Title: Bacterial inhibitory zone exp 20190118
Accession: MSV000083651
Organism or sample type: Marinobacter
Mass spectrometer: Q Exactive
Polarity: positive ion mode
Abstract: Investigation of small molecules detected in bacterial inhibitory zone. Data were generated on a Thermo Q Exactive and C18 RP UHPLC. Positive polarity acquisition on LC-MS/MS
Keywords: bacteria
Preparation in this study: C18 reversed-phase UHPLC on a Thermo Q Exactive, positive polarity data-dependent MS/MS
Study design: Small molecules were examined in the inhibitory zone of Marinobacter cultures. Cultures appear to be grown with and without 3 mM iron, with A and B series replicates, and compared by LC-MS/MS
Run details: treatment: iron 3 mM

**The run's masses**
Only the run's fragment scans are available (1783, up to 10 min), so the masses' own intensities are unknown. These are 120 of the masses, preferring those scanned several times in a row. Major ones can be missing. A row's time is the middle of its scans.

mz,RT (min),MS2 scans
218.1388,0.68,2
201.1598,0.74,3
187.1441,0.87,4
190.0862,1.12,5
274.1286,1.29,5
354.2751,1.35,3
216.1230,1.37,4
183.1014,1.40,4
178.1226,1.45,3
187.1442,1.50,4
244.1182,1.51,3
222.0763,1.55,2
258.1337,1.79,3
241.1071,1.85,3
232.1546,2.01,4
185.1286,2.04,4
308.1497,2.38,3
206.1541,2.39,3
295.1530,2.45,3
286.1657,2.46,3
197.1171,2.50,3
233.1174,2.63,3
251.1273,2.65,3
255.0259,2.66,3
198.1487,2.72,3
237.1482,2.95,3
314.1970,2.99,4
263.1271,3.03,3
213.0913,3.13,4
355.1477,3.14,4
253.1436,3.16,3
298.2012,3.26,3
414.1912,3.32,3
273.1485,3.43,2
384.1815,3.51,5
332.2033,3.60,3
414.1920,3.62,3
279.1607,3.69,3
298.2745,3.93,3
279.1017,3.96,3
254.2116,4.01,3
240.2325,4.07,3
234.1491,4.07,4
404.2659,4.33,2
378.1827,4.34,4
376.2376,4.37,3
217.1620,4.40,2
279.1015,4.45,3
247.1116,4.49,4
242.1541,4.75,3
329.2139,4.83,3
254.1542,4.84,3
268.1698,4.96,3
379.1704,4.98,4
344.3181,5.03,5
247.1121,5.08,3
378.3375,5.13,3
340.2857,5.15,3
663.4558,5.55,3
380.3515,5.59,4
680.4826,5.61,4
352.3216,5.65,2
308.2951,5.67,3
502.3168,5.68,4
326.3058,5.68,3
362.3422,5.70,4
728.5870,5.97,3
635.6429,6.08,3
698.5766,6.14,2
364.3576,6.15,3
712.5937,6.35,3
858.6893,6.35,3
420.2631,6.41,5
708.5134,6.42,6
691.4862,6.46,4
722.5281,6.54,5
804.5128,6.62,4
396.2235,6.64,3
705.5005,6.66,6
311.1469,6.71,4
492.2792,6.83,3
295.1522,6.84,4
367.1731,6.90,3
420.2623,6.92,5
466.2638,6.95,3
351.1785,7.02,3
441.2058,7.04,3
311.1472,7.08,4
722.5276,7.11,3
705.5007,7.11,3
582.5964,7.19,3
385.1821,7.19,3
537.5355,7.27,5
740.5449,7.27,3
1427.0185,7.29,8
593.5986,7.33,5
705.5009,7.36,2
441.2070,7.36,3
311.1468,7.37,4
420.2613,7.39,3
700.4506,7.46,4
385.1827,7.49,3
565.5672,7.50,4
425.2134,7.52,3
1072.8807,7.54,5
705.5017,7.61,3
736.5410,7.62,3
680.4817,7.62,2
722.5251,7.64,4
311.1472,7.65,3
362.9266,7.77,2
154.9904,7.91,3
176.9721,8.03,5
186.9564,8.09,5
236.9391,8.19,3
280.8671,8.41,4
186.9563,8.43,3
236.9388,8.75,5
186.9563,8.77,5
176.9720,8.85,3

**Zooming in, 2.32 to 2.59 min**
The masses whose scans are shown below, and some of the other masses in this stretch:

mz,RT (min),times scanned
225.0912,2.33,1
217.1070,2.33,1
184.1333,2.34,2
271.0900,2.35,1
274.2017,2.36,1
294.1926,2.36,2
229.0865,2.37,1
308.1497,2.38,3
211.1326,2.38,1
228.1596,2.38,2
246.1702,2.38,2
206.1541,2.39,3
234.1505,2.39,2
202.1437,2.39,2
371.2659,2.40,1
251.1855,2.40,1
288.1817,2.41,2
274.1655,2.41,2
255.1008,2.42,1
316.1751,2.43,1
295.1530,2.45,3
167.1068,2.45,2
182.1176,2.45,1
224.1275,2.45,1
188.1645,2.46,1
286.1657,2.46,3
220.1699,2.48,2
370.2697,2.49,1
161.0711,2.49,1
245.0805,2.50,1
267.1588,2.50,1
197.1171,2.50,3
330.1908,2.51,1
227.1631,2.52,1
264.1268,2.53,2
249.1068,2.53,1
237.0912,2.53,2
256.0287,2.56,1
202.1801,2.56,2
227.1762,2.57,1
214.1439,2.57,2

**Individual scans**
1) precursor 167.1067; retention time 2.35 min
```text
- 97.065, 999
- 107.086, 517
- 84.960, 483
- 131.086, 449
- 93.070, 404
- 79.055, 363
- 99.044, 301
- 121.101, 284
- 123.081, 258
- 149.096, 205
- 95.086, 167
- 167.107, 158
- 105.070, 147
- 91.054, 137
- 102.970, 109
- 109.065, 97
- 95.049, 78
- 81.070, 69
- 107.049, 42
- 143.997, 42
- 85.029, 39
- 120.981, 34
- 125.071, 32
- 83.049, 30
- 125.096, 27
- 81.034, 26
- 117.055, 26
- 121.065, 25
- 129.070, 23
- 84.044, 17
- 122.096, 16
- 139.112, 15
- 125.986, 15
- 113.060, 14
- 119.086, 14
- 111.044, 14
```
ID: Ion formula C10H15O2+; adduct and structure open. Confidence 1.00.
Peak assignments:
- 167.107 C10H15O2+ precursor
- 149.096 C10H13O+
- 131.086 C10H11+
- 121.101 C9H13+
- 109.065 C7H9O+
- 107.086 C8H11+
- 107.049 C7H7O+
- 105.070 C8H9+
- 99.044 C5H7O2+
- 97.065 C6H9O+
- 95.086 C7H11+
- 95.049 C6H7O+
- 93.070 C7H9+
- 91.054 C7H7+
- 81.070 C6H9+
- 79.055 C6H7+

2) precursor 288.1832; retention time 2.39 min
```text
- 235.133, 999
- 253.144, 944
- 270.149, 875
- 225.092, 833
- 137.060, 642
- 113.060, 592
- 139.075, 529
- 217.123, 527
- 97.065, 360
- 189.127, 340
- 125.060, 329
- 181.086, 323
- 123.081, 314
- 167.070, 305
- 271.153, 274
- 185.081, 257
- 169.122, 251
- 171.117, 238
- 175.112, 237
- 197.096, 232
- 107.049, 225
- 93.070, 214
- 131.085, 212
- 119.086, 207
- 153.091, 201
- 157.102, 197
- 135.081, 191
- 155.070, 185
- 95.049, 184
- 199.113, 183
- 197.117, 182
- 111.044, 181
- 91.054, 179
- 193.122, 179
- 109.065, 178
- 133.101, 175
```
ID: Ion formula probably C14H26NO5+. A better scan would help confirm this. Confidence 0.71.
Peak assignments:
- 253.144 C14H21O4+
- 235.133 C14H19O3+
- 217.123 C14H17O2+
- 199.113 C14H15O+
- 197.117 C11H17O3+
- 193.122 C12H17O2+
- 189.127 C13H17O+
- 185.081 C9H13O4+
- 175.112 C12H15O+
- 171.117 C13H15+
- 169.122 C10H17O2+
- 157.102 C12H13+
- 155.070 C8H11O3+
- 153.091 C9H13O2+
- 139.075 C8H11O2+
- 137.060 C8H9O2+
- 135.081 C9H11O+
- 133.101 C10H13+
- 131.085 C10H11+
- 125.060 C7H9O2+
- 119.086 C9H11+
- 113.060 C6H9O2+
- 111.044 C6H7O2+
- 109.065 C7H9O+
- 107.049 C7H7O+
- 97.065 C6H9O+
- 95.049 C6H7O+
- 93.070 C7H9+
- 91.054 C7H7+

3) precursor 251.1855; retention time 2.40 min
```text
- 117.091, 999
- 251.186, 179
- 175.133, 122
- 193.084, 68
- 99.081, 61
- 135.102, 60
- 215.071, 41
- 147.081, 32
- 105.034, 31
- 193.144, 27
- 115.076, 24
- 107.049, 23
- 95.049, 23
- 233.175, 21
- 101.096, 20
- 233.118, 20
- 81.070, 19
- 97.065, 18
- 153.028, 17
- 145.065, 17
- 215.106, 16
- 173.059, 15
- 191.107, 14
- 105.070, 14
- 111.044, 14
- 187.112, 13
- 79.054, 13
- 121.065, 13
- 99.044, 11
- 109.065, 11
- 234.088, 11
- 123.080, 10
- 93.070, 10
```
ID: Ion C12H27O5+, likely [M+H]+ of C12H26O5; structure open. Confidence 0.97. Likely class: Organooxygen compounds.
Peak assignments:
- 251.186 C12H27O5+ precursor
- 175.133 C9H19O3+
- 135.102 C6H15O3+
- 117.091 C6H13O2+
- 99.081 C6H11O+
Possible structures for C12H26O5 [M+H]+ (probability):
- CC(O)COCC(C)OC(C)COCC(C)O (0.29)
- Tetrapropylene glycol, CC(O)COC(C)COC(C)COC(C)CO (0.18)
- CC(O)COC(C)COCC(C)OCC(C)O (0.17)
- 1-[2-[2-(2-hydroxypropoxy)propoxy]propoxy]propan-2-ol, CC(O)COCC(C)OCC(C)OCC(C)O (0.09)
- 3-[3-[3-(3-hydroxypropoxy)propoxy]propoxy]propan-1-ol, OCCCOCCCOCCCOCCCO (0.09)
- not listed (0.18)

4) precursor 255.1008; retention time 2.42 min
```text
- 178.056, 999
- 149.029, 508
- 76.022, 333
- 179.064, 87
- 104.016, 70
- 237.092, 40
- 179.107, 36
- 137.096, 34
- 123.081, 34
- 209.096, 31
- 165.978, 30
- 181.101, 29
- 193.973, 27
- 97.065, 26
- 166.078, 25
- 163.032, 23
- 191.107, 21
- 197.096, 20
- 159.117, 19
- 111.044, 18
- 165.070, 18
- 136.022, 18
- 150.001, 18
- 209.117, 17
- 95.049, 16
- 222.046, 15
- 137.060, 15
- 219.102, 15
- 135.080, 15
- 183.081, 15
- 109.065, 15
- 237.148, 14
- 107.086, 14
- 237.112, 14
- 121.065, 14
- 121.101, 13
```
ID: Ion formula C16H15O3+; adduct and structure open. A better scan would help confirm this. Some main peaks are unassigned, so the spectrum may be mixed.

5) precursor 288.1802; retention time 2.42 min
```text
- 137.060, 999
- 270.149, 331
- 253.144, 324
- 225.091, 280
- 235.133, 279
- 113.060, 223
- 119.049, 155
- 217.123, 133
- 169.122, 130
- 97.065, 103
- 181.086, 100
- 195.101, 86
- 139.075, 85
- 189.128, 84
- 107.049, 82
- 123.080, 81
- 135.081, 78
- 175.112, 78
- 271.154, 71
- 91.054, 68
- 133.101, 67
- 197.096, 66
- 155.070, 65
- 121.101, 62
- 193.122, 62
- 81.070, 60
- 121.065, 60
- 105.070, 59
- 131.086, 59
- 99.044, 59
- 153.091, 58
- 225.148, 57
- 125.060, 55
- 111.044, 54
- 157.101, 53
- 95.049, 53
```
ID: Ion C14H26NO5+, likely [M+NH4]+ of C14H22O5; structure open. Confidence 0.99.
Peak assignments:
- 253.144 C14H21O4+
- 235.133 C14H19O3+
- 225.148 C13H21O3+
- 217.123 C14H17O2+
- 195.101 C11H15O3+
- 193.122 C12H17O2+
- 189.128 C13H17O+
- 175.112 C12H15O+
- 169.122 C10H17O2+
- 157.101 C12H13+
- 155.070 C8H11O3+
- 153.091 C9H13O2+
- 139.075 C8H11O2+
- 137.060 C8H9O2+
- 135.081 C9H11O+
- 133.101 C10H13+
- 131.086 C10H11+
- 125.060 C7H9O2+
- 121.101 C9H13+
- 121.065 C8H9O+
- 119.049 C8H7O+
- 113.060 C6H9O2+
- 111.044 C6H7O2+
- 107.049 C7H7O+
- 105.070 C8H9+
- 99.044 C5H7O2+
- 97.065 C6H9O+
- 95.049 C6H7O+
- 91.054 C7H7+
- 81.070 C6H9+

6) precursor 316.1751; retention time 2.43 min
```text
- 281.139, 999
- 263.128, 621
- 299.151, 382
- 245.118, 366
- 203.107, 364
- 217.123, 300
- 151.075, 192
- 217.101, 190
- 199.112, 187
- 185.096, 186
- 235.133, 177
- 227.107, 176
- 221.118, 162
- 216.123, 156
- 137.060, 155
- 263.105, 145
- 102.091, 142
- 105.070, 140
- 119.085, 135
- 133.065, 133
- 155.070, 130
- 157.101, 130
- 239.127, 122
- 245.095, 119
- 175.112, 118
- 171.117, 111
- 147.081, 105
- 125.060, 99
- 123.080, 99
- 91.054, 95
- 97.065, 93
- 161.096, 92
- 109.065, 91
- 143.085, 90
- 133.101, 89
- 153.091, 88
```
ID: Ion C15H26NO6+, likely [M+NH4]+ of C15H22O6; structure open. Confidence 0.99.
Peak assignments:
- 299.151 C15H23O6+
- 281.139 C15H21O5+
- 263.128 C15H19O4+
- 245.118 C15H17O3+
- 239.127 C13H19O4+
- 235.133 C14H19O3+
- 227.107 C15H15O2+
- 221.118 C13H17O3+
- 217.123 C14H17O2+
- 216.123 C10H18NO4+
- 203.107 C13H15O2+
- 199.112 C14H15O+
- 185.096 C13H13O+
- 175.112 C12H15O+
- 171.117 C13H15+
- 161.096 C11H13O+
- 157.101 C12H13+
- 155.070 C8H11O3+
- 153.091 C9H13O2+
- 151.075 C9H11O2+
- 147.081 C10H11O+
- 143.085 C11H11+
- 137.060 C8H9O2+
- 133.101 C10H13+
- 133.065 C9H9O+
- 125.060 C7H9O2+
- 119.085 C9H11+
- 109.065 C7H9O+
- 105.070 C8H9+
- 97.065 C6H9O+
- 91.054 C7H7+

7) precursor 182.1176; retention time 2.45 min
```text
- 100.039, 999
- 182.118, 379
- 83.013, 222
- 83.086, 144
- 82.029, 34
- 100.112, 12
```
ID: Ion C10H16NO2+, likely [M+H]+ of C10H15NO2; structure open. Confidence 0.93.
Peak assignments:
- 182.118 C10H16NO2+ precursor
- 100.039 C4H6NO2+
- 83.086 C6H11+
- 83.013 C4H3O2+
Possible structures for C10H15NO2 [M+H]+ (probability):
- O=CC=CC(=O)NC1CCCCC1 (in silico) (0.14)
- not listed (0.86)

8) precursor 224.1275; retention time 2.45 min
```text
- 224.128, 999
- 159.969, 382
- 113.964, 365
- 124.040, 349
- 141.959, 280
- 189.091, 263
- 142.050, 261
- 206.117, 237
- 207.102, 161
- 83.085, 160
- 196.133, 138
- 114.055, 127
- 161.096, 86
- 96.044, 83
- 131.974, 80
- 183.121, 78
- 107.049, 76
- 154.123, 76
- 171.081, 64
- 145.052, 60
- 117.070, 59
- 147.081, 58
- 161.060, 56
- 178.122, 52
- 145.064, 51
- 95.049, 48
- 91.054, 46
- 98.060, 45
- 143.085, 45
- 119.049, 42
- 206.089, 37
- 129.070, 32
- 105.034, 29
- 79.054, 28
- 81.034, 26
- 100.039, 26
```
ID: Mass differences fit NH3 to 207.102, H2O to 206.117, CO to 196.133, H2O + NH3 to 189.091. By mass alone: 142.050 C6H8NO3+, 117.070 C9H9+, 114.055 C5H8NO2+, 100.039 C4H6NO2+, 91.054 C7H7+, 83.085 C6H11+, 79.054 C6H7+. No confident formula. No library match.

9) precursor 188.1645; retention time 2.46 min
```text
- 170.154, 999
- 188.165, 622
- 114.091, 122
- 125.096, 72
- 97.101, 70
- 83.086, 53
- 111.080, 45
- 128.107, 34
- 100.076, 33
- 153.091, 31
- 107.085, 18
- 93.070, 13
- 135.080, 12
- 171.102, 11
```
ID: Ion C10H22NO2+, likely [M+H]+ of C10H21NO2; structure open. Confidence 0.82.
Peak assignments:
- 188.165 C10H22NO2+ precursor
- 170.154 C10H20NO+
- 125.096 C8H13O+
- 114.091 C6H12NO+
- 111.080 C7H11O+
- 97.101 C7H13+
- 83.086 C6H11+

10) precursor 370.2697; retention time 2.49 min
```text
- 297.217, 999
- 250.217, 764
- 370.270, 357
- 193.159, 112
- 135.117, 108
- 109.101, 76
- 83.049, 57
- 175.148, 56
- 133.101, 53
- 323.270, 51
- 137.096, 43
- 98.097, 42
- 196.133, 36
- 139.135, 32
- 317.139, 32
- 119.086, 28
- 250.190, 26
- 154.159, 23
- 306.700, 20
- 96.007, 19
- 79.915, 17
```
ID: Ion C19H36N3O4+, likely [M+H]+ of C19H35N3O4; structure open. Confidence 0.75.
Peak assignments:
- 370.270 C19H36N3O4+ precursor
- 297.217 C16H29N2O3+
- 250.217 C16H28NO+
- 193.159 C13H21O+
- 175.148 C13H19+
- 137.096 C9H13O+
- 135.117 C10H15+
- 133.101 C10H13+
- 109.101 C8H13+
- 98.097 C6H12N+
- 83.049 C5H7O+

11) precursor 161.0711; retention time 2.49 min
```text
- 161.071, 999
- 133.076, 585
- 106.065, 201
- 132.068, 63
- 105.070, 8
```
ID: Ion C9H9N2O+, likely [M+H]+ of C9H8N2O; structure open. Confidence 1.00.
Peak assignments:
- 161.071 C9H9N2O+ precursor
- 133.076 C8H9N2+
- 132.068 C8H8N2+•
- 106.065 C7H8N+
Possible structures for C9H8N2O [M+H]+ (probability):
- N-(1H-indol-3-yl)formamide, O=CNc1c[nH]c2ccccc12 (0.20)
- 4-(1,3-oxazol-5-yl)aniline, Nc1ccc(-c2cnco2)cc1 (0.04)
- not listed (0.76)

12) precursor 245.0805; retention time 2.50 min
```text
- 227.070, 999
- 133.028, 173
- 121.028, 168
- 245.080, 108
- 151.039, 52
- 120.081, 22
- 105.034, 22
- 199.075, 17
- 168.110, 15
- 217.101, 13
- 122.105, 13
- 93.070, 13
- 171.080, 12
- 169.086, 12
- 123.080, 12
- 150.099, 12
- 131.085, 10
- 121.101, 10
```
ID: Ion C14H13O4+, likely [M+H]+ of C14H12O4; structure open. Confidence 0.98. Likely class: Benzene and substituted derivatives.
Peak assignments:
- 245.080 C14H13O4+ precursor
- 227.070 C14H11O3+
- 151.039 C8H7O3+
- 133.028 C8H5O2+
- 121.028 C7H5O2+

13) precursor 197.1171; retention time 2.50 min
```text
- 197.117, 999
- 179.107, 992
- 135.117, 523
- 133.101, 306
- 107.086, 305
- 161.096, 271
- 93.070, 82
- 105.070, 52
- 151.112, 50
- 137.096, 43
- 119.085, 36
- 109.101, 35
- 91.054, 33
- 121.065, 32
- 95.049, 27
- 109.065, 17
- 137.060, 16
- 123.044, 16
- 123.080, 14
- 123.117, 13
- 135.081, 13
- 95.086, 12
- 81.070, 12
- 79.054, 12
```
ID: Level 2: Loliolide | C11H16O3 | [M+H]+ | CC1(C)CC(O)CC2(C)OC(=O)C=C12. Class: Organoheterocyclic compounds > Benzofurans.
Peak assignments:
- 197.117 C11H17O3+ precursor
- 179.107 C11H15O2+
- 161.096 C11H13O+
- 151.112 C10H15O+
- 137.096 C9H13O+
- 137.060 C8H9O2+
- 135.117 C10H15+
- 135.081 C9H11O+
- 133.101 C10H13+
- 123.117 C9H15+
- 123.044 C7H7O2+
- 121.065 C8H9O+
- 119.085 C9H11+
- 109.101 C8H13+
- 109.065 C7H9O+
- 107.086 C8H11+
- 105.070 C8H9+
- 95.086 C7H11+
- 95.049 C6H7O+
- 93.070 C7H9+
- 91.054 C7H7+
- 81.070 C6H9+
- 79.054 C6H7+

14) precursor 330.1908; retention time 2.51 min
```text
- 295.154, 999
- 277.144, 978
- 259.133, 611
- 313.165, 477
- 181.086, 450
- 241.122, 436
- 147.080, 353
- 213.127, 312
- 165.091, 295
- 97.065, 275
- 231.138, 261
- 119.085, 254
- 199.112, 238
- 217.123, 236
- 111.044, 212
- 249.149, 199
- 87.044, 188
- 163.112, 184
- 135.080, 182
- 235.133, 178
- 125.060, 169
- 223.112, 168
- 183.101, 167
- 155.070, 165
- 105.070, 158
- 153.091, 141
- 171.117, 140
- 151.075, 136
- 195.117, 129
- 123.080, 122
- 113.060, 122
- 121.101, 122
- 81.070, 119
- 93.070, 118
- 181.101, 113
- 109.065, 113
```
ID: Ion C16H28NO6+, likely [M+NH4]+ of C16H24O6; structure open. Confidence 0.99.
Peak assignments:
- 313.165 C16H25O6+
- 295.154 C16H23O5+
- 277.144 C16H21O4+
- 259.133 C16H19O3+
- 249.149 C15H21O3+
- 241.122 C16H17O2+
- 235.133 C14H19O3+
- 231.138 C15H19O2+
- 217.123 C14H17O2+
- 213.127 C15H17O+
- 199.112 C14H15O+
- 195.117 C15H15+
- 183.101 C10H15O3+
- 181.101 C14H13+
- 181.086 C10H13O3+
- 171.117 C13H15+
- 165.091 C10H13O2+
- 163.112 C11H15O+
- 155.070 C8H11O3+
- 153.091 C9H13O2+
- 151.075 C9H11O2+
- 147.080 C10H11O+
- 135.080 C9H11O+
- 125.060 C7H9O2+
- 121.101 C9H13+
- 119.085 C9H11+
- 113.060 C6H9O2+
- 111.044 C6H7O2+
- 109.065 C7H9O+
- 105.070 C8H9+
- 97.065 C6H9O+
- 93.070 C7H9+
- 87.044 C4H7O2+
- 81.070 C6H9+

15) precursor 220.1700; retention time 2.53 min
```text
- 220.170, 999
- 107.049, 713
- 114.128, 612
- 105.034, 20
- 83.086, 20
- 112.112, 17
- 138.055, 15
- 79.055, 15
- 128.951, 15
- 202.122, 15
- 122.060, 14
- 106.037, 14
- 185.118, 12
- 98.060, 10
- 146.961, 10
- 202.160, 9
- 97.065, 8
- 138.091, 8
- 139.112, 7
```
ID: Tentatively 2-[[cyclohexyl(methyl)amino]methyl]phenol, CN(Cc1ccccc1O)C1CCCCC1 (C14H21NO, [M+H]+). Confidence 0.60. Likely class: Benzene and substituted derivatives.
Peak assignments:
- 220.170 C14H22NO+ precursor
- 114.128 C7H16N+
- 107.049 C7H7O+
Possible structures for C14H21NO [M+H]+ (probability):
- 2-[[cyclohexyl(methyl)amino]methyl]phenol, CN(Cc1ccccc1O)C1CCCCC1 (0.60)
- not listed (0.40)

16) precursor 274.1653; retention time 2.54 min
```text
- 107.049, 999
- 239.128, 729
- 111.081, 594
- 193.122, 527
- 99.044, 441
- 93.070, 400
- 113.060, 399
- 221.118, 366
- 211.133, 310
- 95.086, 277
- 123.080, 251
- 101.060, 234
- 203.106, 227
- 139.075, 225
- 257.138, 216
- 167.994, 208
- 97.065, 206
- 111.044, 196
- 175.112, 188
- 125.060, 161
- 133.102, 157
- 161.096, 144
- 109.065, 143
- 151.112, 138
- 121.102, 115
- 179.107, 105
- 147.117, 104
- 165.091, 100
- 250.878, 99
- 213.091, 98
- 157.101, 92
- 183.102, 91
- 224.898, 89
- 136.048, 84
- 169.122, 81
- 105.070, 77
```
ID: Ion C13H24NO5+, likely [M+NH4]+ of C13H20O5; structure open. Confidence 0.99.
Peak assignments:
- 257.138 C13H21O5+
- 239.128 C13H19O4+
- 221.118 C13H17O3+
- 211.133 C12H19O3+
- 203.106 C13H15O2+
- 193.122 C12H17O2+
- 183.102 C10H15O3+
- 179.107 C11H15O2+
- 175.112 C12H15O+
- 169.122 C10H17O2+
- 165.091 C10H13O2+
- 161.096 C11H13O+
- 157.101 C12H13+
- 151.112 C10H15O+
- 147.117 C11H15+
- 139.075 C8H11O2+
- 133.102 C10H13+
- 125.060 C7H9O2+
- 121.102 C9H13+
- 113.060 C6H9O2+
- 111.081 C7H11O+
- 111.044 C6H7O2+
- 109.065 C7H9O+
- 107.049 C7H7O+
- 105.070 C8H9+
- 101.060 C5H9O2+
- 99.044 C5H7O2+
- 97.065 C6H9O+
- 95.086 C7H11+
- 93.070 C7H9+

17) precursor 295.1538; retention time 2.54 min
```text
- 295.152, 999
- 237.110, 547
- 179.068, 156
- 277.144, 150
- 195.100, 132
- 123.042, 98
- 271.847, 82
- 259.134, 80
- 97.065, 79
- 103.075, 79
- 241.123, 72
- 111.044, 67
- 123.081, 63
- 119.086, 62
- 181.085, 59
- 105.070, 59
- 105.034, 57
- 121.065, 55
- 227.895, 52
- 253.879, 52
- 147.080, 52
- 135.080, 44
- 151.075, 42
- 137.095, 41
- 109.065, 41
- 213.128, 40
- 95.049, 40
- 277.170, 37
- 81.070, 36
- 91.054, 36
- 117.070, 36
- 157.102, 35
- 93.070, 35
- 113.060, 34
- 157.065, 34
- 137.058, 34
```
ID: Ion formula probably C16H23O5+.

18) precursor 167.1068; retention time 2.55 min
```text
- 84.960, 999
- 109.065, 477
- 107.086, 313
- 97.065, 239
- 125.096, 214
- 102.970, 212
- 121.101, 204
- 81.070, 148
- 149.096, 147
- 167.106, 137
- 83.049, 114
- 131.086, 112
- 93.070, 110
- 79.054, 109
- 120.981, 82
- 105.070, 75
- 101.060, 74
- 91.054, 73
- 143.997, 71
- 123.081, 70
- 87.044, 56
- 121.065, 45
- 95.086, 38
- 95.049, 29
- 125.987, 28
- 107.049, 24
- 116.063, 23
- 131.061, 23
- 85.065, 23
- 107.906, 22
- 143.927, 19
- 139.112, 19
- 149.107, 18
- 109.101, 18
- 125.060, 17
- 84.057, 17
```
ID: Ion C10H15O2+, likely [M+H]+ of C10H14O2; structure open. Confidence 0.83.
Peak assignments:
- 167.106 C10H15O2+ precursor
- 149.096 C10H13O+
- 131.086 C10H11+
- 125.096 C8H13O+
- 121.101 C9H13+
- 121.065 C8H9O+
- 109.065 C7H9O+
- 107.086 C8H11+
- 105.070 C8H9+
- 101.060 C5H9O2+
- 97.065 C6H9O+
- 93.070 C7H9+
- 91.054 C7H7+
- 87.044 C4H7O2+
- 83.049 C5H7O+
- 81.070 C6H9+
- 79.054 C6H7+

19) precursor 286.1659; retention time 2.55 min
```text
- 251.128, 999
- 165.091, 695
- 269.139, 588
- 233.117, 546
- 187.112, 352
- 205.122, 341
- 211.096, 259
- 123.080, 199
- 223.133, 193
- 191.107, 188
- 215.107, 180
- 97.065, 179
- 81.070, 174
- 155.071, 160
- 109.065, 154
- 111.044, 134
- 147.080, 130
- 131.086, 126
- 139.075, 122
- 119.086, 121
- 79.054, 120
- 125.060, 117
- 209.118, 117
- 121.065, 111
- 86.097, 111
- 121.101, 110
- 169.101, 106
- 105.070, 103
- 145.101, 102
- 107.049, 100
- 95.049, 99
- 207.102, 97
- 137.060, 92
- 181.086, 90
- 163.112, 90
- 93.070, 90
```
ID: Ion C14H24NO5+, likely [M+NH4]+ of C14H20O5; structure open. Confidence 0.99.
Peak assignments:
- 269.139 C14H21O5+
- 251.128 C14H19O4+
- 233.117 C14H17O3+
- 223.133 C13H19O3+
- 215.107 C14H15O2+
- 211.096 C11H15O4+
- 209.118 C12H17O3+
- 207.102 C12H15O3+
- 205.122 C13H17O2+
- 191.107 C12H15O2+
- 187.112 C13H15O+
- 181.086 C10H13O3+
- 169.101 C13H13+
- 165.091 C10H13O2+
- 163.112 C11H15O+
- 155.071 C8H11O3+
- 147.080 C10H11O+
- 145.101 C11H13+
- 139.075 C8H11O2+
- 137.060 C8H9O2+
- 131.086 C10H11+
- 125.060 C7H9O2+
- 121.101 C9H13+
- 121.065 C8H9O+
- 119.086 C9H11+
- 111.044 C6H7O2+
- 109.065 C7H9O+
- 107.049 C7H7O+
- 105.070 C8H9+
- 97.065 C6H9O+
- 95.049 C6H7O+
- 93.070 C7H9+
- 81.070 C6H9+
- 79.054 C6H7+

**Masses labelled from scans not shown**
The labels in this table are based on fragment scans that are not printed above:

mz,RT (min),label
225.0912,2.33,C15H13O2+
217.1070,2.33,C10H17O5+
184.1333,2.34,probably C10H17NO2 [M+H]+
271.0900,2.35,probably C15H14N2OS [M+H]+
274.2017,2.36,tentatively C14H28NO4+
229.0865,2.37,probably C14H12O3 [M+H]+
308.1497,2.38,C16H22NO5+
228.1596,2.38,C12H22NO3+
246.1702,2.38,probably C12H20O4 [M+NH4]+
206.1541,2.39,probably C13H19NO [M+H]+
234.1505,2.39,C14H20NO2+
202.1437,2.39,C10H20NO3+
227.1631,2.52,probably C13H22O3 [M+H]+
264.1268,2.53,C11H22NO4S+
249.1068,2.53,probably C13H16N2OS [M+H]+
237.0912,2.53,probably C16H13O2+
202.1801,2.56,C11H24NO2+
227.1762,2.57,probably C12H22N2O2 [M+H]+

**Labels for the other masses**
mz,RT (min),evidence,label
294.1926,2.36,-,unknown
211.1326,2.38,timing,probably [M+H-H2O]+ of the molecule that gives 246.1702 (C12H20O4)
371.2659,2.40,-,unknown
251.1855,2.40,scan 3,probably C12H26O5 [M+H]+
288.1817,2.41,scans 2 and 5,probably C14H22O5 [M+NH4]+
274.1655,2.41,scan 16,probably C13H20O5 [M+NH4]+
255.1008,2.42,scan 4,probably C16H15O3+ (the spectrum may be mixed)
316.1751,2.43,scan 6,probably C15H22O6 [M+NH4]+
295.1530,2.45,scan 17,tentatively C16H23O5+
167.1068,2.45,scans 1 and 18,probably C10H14O2 [M+H]+
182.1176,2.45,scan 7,probably C10H15NO2 [M+H]+
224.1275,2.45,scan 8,unknown
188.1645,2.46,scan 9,probably C10H21NO2 [M+H]+
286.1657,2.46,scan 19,probably C14H20O5 [M+NH4]+
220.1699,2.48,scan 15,"tentatively 2-[[cyclohexyl(methyl)amino]methyl]phenol, C14H21NO [M+H]+"
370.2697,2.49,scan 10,probably C19H35N3O4 [M+H]+
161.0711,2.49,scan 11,probably C9H8N2O [M+H]+
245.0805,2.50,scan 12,probably C14H12O4 [M+H]+
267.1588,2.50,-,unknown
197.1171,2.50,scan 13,"putatively Loliolide, C11H16O3 [M+H]+"
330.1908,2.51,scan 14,probably C16H24O6 [M+NH4]+
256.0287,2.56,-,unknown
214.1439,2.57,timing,probably [M+NH4]+ of the molecule that gives 197.1171 (putatively Loliolide)

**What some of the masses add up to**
- At 2.38 min, 2 masses probably come from one molecule, C12H20O4: 246.1702 [M+NH4]+ and 211.1326 [M+H-H2O]+.
- At 2.50 min, 2 masses probably come from one molecule, putatively Loliolide (C11H16O3): 197.1171 [M+H]+ and 214.1439 [M+NH4]+.